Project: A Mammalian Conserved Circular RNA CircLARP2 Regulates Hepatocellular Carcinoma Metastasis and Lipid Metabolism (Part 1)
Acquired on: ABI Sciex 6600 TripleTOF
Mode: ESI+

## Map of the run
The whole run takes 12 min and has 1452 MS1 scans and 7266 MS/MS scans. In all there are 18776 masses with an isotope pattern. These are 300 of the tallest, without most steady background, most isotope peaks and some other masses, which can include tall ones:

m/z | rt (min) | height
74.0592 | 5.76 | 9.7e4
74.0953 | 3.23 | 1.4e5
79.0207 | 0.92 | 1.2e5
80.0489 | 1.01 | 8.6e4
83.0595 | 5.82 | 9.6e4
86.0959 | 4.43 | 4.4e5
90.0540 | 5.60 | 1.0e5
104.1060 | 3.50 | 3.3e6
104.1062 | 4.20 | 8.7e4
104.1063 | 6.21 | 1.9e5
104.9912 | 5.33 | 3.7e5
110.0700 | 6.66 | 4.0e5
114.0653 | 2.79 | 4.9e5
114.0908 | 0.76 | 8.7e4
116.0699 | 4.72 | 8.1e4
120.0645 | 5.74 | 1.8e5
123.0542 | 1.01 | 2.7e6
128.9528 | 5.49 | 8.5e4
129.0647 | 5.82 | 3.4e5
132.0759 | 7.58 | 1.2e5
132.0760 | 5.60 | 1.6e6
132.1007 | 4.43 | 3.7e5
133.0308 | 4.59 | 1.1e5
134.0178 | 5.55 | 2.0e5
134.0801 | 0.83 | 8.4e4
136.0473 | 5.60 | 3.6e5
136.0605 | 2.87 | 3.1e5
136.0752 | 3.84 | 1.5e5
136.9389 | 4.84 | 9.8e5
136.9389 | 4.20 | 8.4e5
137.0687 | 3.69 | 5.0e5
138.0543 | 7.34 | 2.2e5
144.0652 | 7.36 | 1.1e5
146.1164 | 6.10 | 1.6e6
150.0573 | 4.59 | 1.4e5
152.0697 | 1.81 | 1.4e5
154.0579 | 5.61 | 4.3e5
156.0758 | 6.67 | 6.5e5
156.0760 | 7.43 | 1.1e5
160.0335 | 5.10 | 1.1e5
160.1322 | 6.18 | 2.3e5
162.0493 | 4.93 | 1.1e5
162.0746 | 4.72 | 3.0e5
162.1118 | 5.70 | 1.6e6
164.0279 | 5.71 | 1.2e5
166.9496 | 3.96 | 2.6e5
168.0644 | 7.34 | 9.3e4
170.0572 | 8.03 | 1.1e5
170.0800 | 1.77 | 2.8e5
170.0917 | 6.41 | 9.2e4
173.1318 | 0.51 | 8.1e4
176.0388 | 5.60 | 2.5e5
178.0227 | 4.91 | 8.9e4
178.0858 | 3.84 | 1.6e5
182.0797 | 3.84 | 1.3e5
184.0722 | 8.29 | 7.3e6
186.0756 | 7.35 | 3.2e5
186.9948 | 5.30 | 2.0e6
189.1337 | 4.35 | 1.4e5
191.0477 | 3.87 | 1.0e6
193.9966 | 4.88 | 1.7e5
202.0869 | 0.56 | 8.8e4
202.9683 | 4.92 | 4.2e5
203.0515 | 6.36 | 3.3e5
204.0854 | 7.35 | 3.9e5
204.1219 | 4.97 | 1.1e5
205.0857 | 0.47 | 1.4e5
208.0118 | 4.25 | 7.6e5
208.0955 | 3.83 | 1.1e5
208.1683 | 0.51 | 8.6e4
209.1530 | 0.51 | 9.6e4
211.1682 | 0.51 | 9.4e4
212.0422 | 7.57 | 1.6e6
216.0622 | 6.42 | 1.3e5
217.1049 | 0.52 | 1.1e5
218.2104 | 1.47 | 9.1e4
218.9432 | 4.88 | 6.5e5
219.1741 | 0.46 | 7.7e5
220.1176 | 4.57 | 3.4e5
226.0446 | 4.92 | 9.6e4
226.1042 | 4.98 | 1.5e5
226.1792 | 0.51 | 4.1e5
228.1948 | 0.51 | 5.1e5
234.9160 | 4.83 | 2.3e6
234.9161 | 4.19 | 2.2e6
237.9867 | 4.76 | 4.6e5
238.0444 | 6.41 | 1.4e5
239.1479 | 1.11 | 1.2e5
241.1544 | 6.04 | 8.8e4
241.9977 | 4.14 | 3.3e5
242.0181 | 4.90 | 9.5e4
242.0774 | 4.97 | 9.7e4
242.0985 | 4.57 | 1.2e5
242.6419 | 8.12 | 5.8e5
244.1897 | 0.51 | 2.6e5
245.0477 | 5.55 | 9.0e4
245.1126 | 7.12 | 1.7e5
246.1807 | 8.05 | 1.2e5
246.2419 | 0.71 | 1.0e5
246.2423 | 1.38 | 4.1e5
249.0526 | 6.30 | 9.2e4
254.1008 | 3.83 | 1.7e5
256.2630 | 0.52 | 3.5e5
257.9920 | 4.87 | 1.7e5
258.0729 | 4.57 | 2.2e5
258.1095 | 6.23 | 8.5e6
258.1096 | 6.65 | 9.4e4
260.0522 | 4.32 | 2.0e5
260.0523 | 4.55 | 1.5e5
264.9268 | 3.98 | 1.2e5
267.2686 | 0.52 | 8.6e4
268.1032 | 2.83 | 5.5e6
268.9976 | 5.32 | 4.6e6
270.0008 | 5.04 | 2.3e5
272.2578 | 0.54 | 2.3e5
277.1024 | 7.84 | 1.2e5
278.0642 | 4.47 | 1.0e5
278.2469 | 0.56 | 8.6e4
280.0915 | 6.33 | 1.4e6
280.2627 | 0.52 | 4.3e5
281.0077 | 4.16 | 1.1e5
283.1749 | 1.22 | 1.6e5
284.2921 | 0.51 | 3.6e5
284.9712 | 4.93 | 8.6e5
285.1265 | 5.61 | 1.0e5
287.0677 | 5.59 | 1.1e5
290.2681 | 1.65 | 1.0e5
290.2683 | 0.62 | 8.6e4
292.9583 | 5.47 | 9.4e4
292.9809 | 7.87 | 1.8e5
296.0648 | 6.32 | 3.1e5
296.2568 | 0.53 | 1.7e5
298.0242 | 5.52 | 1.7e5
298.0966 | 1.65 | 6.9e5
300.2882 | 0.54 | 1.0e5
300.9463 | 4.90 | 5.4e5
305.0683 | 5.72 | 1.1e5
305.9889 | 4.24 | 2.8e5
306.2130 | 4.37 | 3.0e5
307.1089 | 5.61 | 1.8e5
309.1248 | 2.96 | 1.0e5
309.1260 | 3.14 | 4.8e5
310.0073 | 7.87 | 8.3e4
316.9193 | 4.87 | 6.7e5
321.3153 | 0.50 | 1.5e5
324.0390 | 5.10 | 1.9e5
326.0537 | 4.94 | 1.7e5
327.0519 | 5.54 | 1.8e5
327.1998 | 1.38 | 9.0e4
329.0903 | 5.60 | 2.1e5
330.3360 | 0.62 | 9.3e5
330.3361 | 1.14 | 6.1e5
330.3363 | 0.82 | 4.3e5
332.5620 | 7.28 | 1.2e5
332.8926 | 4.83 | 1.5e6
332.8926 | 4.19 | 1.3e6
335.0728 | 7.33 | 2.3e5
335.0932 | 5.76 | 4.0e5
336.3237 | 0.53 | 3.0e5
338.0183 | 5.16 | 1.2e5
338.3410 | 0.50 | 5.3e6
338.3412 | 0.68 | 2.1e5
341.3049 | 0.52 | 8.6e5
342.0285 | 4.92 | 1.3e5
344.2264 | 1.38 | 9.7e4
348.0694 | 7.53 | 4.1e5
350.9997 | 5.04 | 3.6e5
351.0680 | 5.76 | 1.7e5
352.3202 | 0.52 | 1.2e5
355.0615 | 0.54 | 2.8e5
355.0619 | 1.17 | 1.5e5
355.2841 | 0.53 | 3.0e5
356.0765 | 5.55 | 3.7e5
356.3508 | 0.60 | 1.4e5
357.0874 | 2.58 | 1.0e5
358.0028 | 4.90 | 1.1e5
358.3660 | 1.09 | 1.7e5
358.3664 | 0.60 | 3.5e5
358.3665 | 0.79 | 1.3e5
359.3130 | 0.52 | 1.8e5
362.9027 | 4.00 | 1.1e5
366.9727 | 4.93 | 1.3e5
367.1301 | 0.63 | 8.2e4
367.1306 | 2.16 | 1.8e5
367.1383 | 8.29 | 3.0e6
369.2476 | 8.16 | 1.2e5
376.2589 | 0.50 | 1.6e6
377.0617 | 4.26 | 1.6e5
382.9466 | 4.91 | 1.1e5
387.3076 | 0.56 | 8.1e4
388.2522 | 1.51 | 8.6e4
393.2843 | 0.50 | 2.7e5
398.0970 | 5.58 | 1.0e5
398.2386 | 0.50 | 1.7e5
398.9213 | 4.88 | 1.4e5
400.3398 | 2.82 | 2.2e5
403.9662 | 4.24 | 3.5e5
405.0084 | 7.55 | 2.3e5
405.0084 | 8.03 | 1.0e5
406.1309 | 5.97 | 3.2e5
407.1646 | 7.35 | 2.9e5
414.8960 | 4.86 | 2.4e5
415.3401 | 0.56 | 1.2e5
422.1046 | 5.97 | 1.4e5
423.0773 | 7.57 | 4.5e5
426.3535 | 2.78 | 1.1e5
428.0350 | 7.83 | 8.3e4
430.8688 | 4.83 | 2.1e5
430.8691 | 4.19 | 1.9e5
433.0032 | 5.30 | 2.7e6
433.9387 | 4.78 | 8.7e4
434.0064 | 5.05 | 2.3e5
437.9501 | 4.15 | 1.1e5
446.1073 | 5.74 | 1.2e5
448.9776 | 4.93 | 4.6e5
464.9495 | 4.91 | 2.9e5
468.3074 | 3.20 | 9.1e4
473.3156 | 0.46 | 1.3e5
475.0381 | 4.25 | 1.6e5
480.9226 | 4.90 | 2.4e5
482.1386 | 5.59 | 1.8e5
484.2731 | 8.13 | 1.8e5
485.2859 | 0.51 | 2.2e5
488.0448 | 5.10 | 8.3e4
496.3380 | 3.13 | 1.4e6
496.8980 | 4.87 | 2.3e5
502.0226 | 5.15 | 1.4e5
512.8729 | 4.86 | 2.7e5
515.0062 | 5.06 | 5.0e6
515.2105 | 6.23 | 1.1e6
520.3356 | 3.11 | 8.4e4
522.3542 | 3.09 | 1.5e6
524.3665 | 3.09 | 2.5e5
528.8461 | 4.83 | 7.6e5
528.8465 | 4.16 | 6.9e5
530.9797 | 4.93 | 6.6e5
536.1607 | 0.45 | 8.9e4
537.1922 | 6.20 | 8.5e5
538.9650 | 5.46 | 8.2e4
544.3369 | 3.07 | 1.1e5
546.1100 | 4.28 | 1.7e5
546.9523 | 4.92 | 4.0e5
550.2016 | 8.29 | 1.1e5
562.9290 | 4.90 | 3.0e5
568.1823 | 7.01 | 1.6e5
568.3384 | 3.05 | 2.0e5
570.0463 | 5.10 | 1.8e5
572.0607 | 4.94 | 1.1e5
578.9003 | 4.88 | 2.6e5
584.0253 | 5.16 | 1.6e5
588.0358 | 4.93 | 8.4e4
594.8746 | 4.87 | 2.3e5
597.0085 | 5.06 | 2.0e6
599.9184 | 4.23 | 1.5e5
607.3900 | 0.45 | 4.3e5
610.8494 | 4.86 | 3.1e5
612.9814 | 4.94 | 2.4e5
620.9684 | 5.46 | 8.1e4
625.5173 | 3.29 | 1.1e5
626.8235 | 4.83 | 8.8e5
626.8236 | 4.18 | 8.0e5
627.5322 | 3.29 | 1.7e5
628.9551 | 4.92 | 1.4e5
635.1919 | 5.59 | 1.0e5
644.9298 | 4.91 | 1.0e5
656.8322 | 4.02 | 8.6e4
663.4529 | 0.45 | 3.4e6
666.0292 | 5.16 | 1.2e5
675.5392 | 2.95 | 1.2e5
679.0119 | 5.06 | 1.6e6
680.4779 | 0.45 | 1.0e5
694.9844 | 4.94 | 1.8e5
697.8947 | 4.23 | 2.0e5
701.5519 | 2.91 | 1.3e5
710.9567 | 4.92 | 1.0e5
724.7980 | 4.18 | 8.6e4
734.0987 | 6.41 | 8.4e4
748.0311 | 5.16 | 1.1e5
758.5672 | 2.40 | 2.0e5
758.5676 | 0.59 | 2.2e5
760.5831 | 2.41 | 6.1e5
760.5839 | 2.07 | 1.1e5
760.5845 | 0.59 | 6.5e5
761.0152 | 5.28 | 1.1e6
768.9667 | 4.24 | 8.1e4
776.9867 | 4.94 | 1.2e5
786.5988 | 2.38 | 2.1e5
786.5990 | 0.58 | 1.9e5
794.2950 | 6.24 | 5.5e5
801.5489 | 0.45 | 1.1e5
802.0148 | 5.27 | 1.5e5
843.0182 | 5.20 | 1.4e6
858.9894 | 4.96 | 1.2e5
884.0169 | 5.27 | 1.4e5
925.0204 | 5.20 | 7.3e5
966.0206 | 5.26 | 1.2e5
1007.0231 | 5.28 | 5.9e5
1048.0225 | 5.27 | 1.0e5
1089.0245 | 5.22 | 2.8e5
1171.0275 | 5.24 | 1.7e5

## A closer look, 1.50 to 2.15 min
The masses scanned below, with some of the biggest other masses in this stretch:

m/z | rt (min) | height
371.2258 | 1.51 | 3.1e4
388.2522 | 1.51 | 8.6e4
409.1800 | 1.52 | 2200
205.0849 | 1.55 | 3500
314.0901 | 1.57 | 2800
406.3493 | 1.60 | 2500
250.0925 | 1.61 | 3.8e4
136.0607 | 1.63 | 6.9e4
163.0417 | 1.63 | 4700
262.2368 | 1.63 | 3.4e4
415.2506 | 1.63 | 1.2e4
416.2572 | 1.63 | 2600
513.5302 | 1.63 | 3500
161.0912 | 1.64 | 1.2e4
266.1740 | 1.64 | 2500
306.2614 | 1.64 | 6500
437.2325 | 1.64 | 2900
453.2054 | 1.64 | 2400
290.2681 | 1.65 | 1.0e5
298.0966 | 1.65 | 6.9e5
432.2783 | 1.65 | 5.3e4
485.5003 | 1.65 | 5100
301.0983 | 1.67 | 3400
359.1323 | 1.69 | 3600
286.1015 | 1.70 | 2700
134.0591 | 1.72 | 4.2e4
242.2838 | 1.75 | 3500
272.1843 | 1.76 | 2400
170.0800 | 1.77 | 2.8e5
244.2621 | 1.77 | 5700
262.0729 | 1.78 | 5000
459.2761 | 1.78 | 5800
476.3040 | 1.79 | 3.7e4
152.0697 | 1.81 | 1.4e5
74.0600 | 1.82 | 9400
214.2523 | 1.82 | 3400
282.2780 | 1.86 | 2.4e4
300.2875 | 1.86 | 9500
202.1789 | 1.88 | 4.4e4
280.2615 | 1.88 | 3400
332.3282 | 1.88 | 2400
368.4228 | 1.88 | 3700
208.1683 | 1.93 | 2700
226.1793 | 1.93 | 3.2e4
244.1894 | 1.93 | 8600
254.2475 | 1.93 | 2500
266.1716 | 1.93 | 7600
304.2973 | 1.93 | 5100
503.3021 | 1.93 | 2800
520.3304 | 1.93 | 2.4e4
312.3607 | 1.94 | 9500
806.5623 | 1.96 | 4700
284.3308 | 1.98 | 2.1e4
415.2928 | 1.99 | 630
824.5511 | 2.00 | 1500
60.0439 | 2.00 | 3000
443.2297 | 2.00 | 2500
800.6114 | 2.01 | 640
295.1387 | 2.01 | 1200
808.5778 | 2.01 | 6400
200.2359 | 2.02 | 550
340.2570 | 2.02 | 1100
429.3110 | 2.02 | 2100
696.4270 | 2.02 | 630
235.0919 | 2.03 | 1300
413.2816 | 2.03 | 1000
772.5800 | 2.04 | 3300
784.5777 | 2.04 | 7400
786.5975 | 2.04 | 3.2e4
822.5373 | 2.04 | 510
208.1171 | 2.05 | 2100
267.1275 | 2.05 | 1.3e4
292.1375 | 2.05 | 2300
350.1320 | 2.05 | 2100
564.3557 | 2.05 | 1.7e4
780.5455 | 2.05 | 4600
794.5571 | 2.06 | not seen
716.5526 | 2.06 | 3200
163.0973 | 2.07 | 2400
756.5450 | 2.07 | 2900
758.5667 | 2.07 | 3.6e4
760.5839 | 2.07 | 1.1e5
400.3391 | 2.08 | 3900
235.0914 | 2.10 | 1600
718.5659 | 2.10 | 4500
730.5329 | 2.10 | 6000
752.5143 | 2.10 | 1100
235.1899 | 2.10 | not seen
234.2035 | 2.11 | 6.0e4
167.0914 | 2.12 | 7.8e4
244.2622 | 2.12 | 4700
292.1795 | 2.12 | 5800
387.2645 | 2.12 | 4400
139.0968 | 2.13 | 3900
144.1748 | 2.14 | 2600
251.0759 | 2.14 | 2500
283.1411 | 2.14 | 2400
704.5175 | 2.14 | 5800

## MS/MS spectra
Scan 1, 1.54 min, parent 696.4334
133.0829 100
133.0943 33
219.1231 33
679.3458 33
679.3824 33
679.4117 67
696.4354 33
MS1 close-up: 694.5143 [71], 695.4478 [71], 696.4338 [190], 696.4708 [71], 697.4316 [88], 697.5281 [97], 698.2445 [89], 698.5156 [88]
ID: Best ion formula, uncertain: C30H66NO16+.

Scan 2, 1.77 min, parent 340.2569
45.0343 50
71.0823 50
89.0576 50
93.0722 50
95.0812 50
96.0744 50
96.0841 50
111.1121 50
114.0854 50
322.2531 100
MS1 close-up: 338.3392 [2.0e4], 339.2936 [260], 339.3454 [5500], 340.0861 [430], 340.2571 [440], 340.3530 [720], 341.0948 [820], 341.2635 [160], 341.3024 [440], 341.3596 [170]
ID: Best ion formula, uncertain: C18H34N3O3+. A better scan would help confirm this. The spectrum may be mixed.

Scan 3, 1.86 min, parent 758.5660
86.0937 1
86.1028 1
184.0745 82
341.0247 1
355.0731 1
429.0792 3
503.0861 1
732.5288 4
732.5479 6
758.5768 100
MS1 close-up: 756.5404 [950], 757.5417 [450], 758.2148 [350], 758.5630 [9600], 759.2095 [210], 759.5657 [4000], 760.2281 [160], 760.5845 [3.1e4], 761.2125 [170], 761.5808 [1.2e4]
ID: Lipid: PC 34:2 (C42H80NO8P, [M+H]+).
Fragment ions:
- 758.5768: C42H81NO8P+ (precursor)
- 732.5479: C40H79NO8P+ (loss of C2H2)

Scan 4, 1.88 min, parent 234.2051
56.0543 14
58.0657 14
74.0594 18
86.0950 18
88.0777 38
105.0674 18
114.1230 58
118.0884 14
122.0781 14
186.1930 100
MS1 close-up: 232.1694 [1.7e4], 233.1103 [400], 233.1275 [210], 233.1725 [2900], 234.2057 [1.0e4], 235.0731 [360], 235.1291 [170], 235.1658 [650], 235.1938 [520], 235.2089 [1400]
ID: Fragments with one fitting formula: 86.0950 C5H12N+, 74.0594 C3H8NO+, 58.0657 C3H8N+. Commonly read as 86.0950 (leucine or isoleucine immonium), though other structures fit.

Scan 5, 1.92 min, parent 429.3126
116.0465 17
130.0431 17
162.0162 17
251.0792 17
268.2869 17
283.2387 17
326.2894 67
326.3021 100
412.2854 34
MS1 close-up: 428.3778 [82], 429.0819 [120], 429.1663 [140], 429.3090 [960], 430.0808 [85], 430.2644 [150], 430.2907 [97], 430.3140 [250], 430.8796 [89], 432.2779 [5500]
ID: Candidate ion formulas, none certain: C23H45N2O3S+ 0.32. Neutral losses: NH3 to 412.2854.

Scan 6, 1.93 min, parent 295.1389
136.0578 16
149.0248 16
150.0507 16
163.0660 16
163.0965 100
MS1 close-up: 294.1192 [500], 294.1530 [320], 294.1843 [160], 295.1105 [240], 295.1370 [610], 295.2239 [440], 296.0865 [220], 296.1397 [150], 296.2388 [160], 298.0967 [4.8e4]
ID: Candidate ion formulas, none certain: C13H19N4O4+ 0.15. Neutral losses: C5H8O4 to 163.0965. The spectrum may be mixed.

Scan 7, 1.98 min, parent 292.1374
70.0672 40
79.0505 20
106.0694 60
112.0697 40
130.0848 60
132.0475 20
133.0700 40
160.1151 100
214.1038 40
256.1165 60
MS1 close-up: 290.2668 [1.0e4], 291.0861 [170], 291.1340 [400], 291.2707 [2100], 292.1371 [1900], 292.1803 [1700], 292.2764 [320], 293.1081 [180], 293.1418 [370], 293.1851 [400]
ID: Candidate ion formulas, none certain: C16H22NO2S+ 0.11. Neutral losses: 2 H2O to 256.1165, C6H10O5 to 130.0848. The spectrum may be mixed.

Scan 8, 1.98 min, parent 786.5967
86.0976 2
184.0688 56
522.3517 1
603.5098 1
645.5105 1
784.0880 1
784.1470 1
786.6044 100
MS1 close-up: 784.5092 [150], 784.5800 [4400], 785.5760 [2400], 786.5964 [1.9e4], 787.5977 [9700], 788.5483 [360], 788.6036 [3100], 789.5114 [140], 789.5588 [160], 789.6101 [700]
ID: Best ion formula, uncertain: C44H85NO8P+.

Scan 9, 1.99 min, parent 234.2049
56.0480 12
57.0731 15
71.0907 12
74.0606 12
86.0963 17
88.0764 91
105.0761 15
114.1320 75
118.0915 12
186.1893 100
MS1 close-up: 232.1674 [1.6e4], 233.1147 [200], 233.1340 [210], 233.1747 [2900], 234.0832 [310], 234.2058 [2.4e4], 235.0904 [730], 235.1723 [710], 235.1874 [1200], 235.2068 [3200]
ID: Best ion formula, uncertain: C12H28NO3+. This spectrum alone may not be enough to confirm it. Much of the strong signal is not assigned to this ion.

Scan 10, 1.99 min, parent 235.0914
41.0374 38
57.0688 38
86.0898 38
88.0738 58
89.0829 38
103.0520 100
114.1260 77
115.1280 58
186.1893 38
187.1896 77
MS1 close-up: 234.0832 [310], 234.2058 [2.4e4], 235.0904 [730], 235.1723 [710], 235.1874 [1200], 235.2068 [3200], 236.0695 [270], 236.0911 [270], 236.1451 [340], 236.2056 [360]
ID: Fragments with one fitting formula: 57.0688 C4H9+, 41.0374 C3H5+. The spectrum may be mixed.

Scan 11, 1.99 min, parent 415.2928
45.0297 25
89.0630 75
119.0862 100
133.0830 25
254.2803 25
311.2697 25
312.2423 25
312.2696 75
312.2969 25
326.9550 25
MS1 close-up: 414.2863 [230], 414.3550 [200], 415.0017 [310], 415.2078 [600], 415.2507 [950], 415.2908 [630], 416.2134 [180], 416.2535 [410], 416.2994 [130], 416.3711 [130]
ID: Fragments with one fitting formula: 119.0862 C9H11+. The spectrum may be mixed.

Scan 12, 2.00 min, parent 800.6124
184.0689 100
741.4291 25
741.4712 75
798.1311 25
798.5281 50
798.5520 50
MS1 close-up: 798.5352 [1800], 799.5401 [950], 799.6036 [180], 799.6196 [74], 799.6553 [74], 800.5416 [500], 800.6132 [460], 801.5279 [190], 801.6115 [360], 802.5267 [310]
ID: Best ion formula, uncertain: C45H87NO8P+. The spectrum may be mixed.

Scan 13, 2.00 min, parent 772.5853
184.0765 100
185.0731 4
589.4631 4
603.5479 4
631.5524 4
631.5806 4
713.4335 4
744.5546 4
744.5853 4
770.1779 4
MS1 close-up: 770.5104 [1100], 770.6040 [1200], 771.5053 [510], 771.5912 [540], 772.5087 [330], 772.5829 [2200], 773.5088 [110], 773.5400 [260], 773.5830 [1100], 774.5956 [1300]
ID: Likely formula C43H82NO8P ([M+H]+, ion C43H83NO8P+). Class: Glycerophospholipids.
Fragment ions:
- 184.0765: C12H10NO+

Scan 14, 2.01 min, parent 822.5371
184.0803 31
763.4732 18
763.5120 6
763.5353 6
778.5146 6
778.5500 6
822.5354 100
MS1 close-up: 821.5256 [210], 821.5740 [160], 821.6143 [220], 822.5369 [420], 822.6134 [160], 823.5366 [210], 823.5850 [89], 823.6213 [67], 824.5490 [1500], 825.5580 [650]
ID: Best ion formula, uncertain: C44H82KNO8P+. Another ion of the same compound would help confirm this.

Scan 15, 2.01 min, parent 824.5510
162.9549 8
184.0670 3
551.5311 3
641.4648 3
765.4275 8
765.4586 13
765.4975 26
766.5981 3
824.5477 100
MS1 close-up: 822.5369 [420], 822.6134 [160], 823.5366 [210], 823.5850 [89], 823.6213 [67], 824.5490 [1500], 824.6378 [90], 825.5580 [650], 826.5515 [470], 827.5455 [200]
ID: Best ion formula, uncertain: C44H84KNO8P+. Another ion of the same compound would help confirm this.

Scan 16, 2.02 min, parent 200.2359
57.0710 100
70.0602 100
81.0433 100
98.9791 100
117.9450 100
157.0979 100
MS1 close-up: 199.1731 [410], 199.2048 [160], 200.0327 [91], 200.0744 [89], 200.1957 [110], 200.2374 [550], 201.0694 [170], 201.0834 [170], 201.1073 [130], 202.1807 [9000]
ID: Best ion formula, uncertain: C13H30N+. A better scan would help confirm this. Much of the strong signal is not assigned to this ion. The spectrum may be mixed.

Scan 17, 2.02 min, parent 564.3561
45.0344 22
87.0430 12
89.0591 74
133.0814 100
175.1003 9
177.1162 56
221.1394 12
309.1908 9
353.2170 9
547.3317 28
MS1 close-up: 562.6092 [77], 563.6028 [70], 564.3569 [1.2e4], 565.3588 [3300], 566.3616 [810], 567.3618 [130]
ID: Ion formula C24H54NO13+; adduct and structure open. Class: Organooxygen compounds. A better scan would help confirm this.
Fragment ions:
- 547.3317: C24H51O13+ (loss of NH3)
- 309.1908: C14H29O7+
- 221.1394: C10H21O5+
- 89.0591: C4H9O2+
- 87.0430: C4H7O2+
- 45.0344: C2H5O+

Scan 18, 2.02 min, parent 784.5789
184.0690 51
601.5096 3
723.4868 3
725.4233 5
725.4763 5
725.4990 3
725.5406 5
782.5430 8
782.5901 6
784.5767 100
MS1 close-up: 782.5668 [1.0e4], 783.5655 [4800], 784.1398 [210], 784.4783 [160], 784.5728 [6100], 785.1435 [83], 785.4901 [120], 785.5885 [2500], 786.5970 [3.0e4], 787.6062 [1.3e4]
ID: Best ion formula, uncertain: C44H83NO8P+.

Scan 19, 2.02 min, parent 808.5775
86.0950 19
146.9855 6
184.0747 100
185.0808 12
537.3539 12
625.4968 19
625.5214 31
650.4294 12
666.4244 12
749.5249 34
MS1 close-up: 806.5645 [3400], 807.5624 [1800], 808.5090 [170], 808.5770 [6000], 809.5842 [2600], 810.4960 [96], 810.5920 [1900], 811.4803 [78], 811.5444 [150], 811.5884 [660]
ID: Ion formula C44H84NNaO8P+; adduct and structure open. Class: Glycerophospholipids. Another ion of the same compound would help confirm this.
Fragment ions:
- 146.9855: C4H4O4P+
- 86.0950: C5H12N+

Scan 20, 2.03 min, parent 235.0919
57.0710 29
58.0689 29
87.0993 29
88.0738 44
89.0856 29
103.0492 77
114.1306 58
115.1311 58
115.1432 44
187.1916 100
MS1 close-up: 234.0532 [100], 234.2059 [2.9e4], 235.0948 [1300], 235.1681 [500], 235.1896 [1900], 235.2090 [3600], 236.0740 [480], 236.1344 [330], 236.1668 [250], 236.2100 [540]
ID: Neutral losses: C5H8O4 to 103.0492. Fragments with one fitting formula: 103.0492 C3H7N2O2+, 57.0710 C4H9+. The spectrum may be mixed.

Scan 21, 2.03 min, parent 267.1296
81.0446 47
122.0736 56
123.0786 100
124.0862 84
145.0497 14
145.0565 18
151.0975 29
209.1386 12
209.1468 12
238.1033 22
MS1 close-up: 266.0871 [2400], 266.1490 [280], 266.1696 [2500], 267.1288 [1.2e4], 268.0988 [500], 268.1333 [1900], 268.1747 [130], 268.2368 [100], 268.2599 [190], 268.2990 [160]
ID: Best ion formula, uncertain: C12H19N4OS+.
Fragment ions:
- 209.1386: C10H17N4O+ (loss of C2H2S)
- 151.0975: C7H11N4+
- 145.0497: C7H5N4+
- 124.0862: C6H10N3+
- 122.0736: C3H12N3S+
- 81.0446: C4H5N2+

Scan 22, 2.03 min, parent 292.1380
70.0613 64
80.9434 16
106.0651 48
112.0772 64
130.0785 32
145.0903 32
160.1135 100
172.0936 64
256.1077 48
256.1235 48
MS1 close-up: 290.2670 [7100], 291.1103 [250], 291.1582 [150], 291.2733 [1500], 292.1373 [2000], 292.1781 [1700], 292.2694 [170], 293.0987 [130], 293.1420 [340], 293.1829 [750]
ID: Fragments with one fitting formula: 106.0651 C7H8N+. The spectrum may be mixed.

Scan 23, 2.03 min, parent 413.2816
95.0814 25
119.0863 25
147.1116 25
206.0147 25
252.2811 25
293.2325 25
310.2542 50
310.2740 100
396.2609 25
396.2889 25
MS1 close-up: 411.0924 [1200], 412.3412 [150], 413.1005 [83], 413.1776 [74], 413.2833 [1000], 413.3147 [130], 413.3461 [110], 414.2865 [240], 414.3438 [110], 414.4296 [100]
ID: Fragments with one fitting formula: 147.1116 C6H15N2O2+, 119.0863 C9H11+.

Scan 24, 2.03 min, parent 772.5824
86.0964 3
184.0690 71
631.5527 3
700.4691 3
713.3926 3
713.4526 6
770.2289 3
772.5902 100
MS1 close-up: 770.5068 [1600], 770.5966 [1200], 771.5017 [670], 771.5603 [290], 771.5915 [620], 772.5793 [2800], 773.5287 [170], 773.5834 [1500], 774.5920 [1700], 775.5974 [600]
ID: Ion formula C43H83NO8P+; adduct and structure open. A better scan would help confirm this.

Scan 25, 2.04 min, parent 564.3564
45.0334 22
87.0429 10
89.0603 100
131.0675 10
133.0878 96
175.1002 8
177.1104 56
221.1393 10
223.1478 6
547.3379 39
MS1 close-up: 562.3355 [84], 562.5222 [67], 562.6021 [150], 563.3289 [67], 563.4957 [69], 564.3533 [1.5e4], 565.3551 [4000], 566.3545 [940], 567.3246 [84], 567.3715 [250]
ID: Ion formula C24H54NO13+; adduct and structure open.
Fragment ions:
- 223.1478: C17H19+
- 221.1393: C10H21O5+
- 177.1104: C8H17O4+
- 89.0603: C4H9O2+
- 87.0429: C4H7O2+
- 45.0334: C2H5O+

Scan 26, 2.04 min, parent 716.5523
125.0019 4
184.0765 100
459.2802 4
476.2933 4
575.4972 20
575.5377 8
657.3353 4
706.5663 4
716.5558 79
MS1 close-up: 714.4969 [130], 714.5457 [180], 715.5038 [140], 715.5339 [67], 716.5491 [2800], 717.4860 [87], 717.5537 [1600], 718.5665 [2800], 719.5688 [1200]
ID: Ion formula C40H79NO7P+; adduct and structure open. Class: Glycerophospholipids. A better scan would help confirm this.
Fragment ions:
- 716.5558: C40H79NO7P+ (precursor)
- 575.5377: C38H71O3+
- 184.0765: C12H10NO+

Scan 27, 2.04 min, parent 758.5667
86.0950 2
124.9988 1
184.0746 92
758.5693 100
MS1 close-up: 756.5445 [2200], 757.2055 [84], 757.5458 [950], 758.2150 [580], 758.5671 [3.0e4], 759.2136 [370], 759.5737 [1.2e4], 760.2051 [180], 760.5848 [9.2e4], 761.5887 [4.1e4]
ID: Ion formula C42H81NO8P+; adduct and structure open. Class: Glycerophospholipids.

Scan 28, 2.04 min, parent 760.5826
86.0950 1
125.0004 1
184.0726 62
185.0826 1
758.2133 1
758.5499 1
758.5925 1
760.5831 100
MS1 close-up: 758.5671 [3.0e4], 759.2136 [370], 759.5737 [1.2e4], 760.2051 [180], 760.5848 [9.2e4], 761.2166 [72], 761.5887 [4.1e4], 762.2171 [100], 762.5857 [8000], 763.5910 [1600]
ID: [M+H]+ of PC 34:1, C42H82NO8P (rule-based lipid annotation).
Fragment ions:
- 760.5831: C42H83NO8P+ (precursor)
- 184.0726: C5H15NO4P+

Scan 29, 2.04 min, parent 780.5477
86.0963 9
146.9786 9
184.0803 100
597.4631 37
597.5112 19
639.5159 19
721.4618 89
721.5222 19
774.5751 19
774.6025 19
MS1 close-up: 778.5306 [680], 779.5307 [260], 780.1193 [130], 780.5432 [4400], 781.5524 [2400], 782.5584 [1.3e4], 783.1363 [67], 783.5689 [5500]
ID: Comes out with scan 3, and the two masses fit one molecule, C42H80NO8P, as [M+H]+ there and [M+Na]+ here. So this ion is probably C42H80NNaO8P+.

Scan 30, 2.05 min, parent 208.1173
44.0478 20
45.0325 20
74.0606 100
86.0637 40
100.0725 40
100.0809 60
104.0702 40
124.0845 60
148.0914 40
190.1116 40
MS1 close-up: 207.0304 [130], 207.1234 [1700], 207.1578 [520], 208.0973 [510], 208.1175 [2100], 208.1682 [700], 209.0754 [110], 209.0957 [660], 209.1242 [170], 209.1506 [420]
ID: Tentatively Miglitol, OCCN1CC(O)C(O)C(O)C1CO or a related isomer (C8H17NO5, [M+H]+). Much of the strong signal is not assigned to this ion.

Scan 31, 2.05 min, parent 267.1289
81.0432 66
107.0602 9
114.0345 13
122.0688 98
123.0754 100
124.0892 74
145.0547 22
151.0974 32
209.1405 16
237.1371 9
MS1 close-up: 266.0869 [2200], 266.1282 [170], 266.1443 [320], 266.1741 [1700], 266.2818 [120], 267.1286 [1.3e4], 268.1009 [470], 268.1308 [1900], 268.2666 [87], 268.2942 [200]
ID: Best ion formula, uncertain: C12H19N4OS+.
Fragment ions:
- 209.1405: C10H17N4O+ (loss of C2H2S)
- 151.0974: C7H11N4+
- 145.0547: C4H9N4S+
- 107.0602: C6H7N2+
- 81.0432: C4H5N2+

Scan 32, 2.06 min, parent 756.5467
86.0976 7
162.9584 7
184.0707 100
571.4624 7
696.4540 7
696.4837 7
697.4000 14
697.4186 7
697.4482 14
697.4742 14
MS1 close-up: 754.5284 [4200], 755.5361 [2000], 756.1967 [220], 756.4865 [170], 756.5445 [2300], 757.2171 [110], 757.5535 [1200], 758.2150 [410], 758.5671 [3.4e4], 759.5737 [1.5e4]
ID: Ion formula C42H79NO8P+; adduct and structure open. A better scan would help confirm this.

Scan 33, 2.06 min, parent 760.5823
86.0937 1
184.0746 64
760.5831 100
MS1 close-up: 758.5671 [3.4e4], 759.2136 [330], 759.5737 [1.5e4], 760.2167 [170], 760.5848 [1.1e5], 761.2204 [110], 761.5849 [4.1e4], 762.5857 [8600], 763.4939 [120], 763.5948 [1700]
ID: Likely formula C42H82NO8P ([M+H]+, ion C42H83NO8P+). Class: Glycerophospholipids.

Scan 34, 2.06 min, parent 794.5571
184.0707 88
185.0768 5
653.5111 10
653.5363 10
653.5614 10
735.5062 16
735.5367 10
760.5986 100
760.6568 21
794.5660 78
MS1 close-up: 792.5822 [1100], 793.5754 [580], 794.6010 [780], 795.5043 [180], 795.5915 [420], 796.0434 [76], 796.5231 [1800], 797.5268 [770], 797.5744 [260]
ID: Best ion formula, uncertain: C43H82NNaO8P+. Another ion of the same compound would help confirm this.

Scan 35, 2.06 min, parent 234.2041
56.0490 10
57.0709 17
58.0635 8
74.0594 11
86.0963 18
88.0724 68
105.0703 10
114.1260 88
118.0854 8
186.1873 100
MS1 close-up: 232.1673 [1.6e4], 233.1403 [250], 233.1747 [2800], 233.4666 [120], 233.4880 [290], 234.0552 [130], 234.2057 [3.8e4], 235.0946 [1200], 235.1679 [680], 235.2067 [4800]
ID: Best ion formula, uncertain: C12H28NO3+. This spectrum alone may not be enough to confirm it. Much of the strong signal is not assigned to this ion.

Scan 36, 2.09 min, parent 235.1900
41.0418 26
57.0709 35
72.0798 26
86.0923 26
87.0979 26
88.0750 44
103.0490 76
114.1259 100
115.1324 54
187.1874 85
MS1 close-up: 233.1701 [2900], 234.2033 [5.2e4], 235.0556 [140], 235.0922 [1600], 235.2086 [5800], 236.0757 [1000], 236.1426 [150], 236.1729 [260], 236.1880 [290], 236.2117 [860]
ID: Neutral losses: CH4S to 187.1874. Fragments with one fitting formula: 72.0798 C4H10N+, 57.0709 C4H9+.

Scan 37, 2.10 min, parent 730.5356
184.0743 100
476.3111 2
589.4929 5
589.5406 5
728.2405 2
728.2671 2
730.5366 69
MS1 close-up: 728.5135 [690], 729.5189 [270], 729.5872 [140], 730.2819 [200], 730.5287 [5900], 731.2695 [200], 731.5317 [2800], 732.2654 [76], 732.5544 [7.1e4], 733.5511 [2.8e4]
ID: Fragments are those of a phosphatidylcholine. Mass fits PC 32:2, C40H76NO8P, as [M+H]+. Sum composition; the individual chains are not resolved.
Fragment ions:
- 730.5366: C40H77NO8P+ (precursor)
- 589.4929: C34H70O5P+

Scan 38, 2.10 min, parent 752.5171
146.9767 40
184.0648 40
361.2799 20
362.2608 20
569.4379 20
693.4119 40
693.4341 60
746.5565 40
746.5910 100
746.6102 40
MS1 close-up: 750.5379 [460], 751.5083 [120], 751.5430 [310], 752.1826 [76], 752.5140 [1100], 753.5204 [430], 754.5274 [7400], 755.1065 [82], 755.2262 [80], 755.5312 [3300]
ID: Elutes with scan 37, and the two masses fit one molecule, C40H76NO8P, as [M+H]+ there and [M+Na]+ here. So this ion is probably C40H76NNaO8P+.

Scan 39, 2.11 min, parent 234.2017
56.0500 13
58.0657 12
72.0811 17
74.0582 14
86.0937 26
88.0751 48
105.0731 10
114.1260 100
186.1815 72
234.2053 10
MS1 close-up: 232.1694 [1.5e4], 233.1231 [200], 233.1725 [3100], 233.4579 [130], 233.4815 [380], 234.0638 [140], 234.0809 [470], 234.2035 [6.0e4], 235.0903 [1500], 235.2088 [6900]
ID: Fragments with one fitting formula: 72.0811 C4H10N+, 58.0657 C3H8N+.

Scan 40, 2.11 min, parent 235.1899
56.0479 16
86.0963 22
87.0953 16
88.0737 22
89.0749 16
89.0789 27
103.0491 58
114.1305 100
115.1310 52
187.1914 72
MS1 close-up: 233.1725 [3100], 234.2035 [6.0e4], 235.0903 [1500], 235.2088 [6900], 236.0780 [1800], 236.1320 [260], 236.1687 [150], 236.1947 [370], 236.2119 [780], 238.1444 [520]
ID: Fragments with one fitting formula: 86.0963 C5H12N+, 56.0479 C3H6N+. Commonly read as 86.0963 (leucine or isoleucine immonium), though other structures fit.

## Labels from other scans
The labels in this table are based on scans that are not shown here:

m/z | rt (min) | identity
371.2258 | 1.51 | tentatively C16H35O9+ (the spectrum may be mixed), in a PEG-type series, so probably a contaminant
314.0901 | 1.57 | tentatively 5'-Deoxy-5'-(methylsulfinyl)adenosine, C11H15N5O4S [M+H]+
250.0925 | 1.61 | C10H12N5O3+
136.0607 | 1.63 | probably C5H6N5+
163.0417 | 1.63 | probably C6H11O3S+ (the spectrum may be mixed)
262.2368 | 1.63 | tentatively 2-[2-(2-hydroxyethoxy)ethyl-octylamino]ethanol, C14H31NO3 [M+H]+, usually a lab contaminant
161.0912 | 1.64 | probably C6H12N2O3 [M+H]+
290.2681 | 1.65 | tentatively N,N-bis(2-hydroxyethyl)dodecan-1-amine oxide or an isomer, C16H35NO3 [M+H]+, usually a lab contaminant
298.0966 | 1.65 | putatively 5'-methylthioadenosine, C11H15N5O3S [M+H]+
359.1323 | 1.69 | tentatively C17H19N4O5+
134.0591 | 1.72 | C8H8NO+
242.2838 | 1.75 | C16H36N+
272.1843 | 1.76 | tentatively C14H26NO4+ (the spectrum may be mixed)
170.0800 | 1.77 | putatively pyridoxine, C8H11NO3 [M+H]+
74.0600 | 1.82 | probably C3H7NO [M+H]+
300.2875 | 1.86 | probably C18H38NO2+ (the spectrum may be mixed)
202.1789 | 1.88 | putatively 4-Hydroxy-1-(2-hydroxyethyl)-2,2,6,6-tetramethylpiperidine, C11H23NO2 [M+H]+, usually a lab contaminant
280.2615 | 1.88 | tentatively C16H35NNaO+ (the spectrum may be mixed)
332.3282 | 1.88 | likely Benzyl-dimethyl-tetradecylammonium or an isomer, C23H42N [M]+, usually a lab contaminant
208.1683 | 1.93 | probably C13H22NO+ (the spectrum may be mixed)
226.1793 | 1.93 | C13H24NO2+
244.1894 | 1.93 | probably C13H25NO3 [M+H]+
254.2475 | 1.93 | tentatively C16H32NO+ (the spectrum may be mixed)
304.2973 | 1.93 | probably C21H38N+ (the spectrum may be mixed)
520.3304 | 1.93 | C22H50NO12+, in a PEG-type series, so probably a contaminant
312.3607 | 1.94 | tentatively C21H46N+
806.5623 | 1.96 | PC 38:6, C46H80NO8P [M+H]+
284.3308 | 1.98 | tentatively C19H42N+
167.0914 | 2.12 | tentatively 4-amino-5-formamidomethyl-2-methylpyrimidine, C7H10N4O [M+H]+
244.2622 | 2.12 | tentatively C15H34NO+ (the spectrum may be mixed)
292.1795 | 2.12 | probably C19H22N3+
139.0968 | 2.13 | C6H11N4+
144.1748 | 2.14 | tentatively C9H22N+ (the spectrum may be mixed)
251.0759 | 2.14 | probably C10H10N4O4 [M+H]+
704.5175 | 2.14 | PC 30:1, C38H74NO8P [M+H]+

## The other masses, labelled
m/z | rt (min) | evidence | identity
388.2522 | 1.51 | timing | probably [M+NH4]+ of the molecule that gives 371.2258 (tentatively C16H34O9), in a PEG-type series, so probably a contaminant
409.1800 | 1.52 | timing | probably [M+K]+ of the molecule that gives 371.2258 (tentatively C16H34O9), in a PEG-type series, so probably a contaminant
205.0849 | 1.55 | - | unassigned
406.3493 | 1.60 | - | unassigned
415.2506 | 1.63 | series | probably an ethoxylated polymer, one of a series with steps of C2H4O
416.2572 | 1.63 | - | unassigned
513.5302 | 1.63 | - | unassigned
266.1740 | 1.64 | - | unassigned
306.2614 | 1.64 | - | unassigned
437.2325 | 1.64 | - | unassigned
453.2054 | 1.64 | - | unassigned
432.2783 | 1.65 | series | probably an ethoxylated polymer, one of a series with steps of C2H4O
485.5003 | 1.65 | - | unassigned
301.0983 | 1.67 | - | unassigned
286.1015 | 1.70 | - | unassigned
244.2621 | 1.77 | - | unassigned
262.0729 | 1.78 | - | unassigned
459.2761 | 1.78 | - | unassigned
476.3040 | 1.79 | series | probably an ethoxylated polymer, one of a series with steps of C2H4O
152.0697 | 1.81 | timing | probably [M+H-H2O]+ of the molecule that gives 170.0800 (putatively pyridoxine)
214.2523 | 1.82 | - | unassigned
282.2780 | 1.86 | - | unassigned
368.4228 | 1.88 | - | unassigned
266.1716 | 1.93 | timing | probably [M+Na]+ of the molecule that gives 244.1894 (C13H25NO3)
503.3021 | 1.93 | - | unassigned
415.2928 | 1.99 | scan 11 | unassigned
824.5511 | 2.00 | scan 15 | tentatively C44H84KNO8P+
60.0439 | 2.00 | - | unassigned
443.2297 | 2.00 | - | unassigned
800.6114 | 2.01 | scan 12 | tentatively C45H87NO8P+ (the spectrum may be mixed)
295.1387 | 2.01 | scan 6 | unassigned
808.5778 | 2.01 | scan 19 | probably C44H84NNaO8P+
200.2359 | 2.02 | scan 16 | tentatively C13H30N+ (the spectrum may be mixed)
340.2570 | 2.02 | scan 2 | tentatively C18H34N3O3+ (the spectrum may be mixed)
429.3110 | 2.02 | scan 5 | unassigned
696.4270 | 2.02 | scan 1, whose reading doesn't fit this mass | unassigned
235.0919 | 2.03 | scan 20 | unassigned
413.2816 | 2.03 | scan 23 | unassigned
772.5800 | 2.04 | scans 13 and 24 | probably C43H82NO8P [M+H]+
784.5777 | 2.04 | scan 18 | tentatively C44H83NO8P+
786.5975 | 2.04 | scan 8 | tentatively C44H85NO8P+
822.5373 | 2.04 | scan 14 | tentatively C44H82KNO8P+
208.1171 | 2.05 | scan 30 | tentatively Miglitol or an isomer, C8H17NO5 [M+H]+ (the spectrum may be mixed)
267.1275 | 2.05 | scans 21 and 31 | tentatively C12H19N4OS+
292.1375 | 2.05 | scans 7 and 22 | unassigned
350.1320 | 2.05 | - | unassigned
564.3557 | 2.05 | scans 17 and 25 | probably C24H54NO13+, in a PEG-type series, so probably a contaminant
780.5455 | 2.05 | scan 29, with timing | probably [M+Na]+ of the molecule that gives 758.5667 (PC 34:2)
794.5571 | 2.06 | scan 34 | tentatively C43H82NNaO8P+ (not in the survey scan, so doubtful)
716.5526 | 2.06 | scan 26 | probably C40H79NO7P+
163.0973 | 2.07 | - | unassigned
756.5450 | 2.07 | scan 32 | probably C42H79NO8P+
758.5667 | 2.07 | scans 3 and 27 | PC 34:2, C42H80NO8P [M+H]+
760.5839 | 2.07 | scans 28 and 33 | PC 34:1, C42H82NO8P [M+H]+
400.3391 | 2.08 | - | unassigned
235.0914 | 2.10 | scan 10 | unassigned
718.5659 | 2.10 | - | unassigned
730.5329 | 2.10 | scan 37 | PC 32:2, C40H76NO8P [M+H]+
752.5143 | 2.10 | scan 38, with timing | probably [M+Na]+ of the molecule that gives 730.5329 (PC 32:2)
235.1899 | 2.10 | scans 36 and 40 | unassigned
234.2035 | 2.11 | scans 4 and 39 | unassigned
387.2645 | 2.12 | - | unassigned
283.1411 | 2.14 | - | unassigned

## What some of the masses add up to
- At 1.51 min, 3 masses probably come from one molecule, C16H34O9, in a PEG-type series, so probably a contaminant: 371.2258 [M+H]+, 388.2522 [M+NH4]+ and 409.1800 [M+K]+.
- At 1.77 min, 2 masses probably come from one molecule, putatively pyridoxine (C8H11NO3): 170.0800 [M+H]+ and 152.0697 [M+H-H2O]+.
- At 1.93 min, 2 masses probably come from one molecule, C13H25NO3: 244.1894 [M+H]+ and 266.1716 [M+Na]+.
- At 2.07 min, 2 masses probably come from one molecule, PC 34:2 (C42H80NO8P): 758.5667 [M+H]+ and 780.5455 [M+Na]+.
- At 2.10 min, 2 masses probably come from one molecule, PC 32:2 (C40H76NO8P): 730.5329 [M+H]+ and 752.5143 [M+Na]+.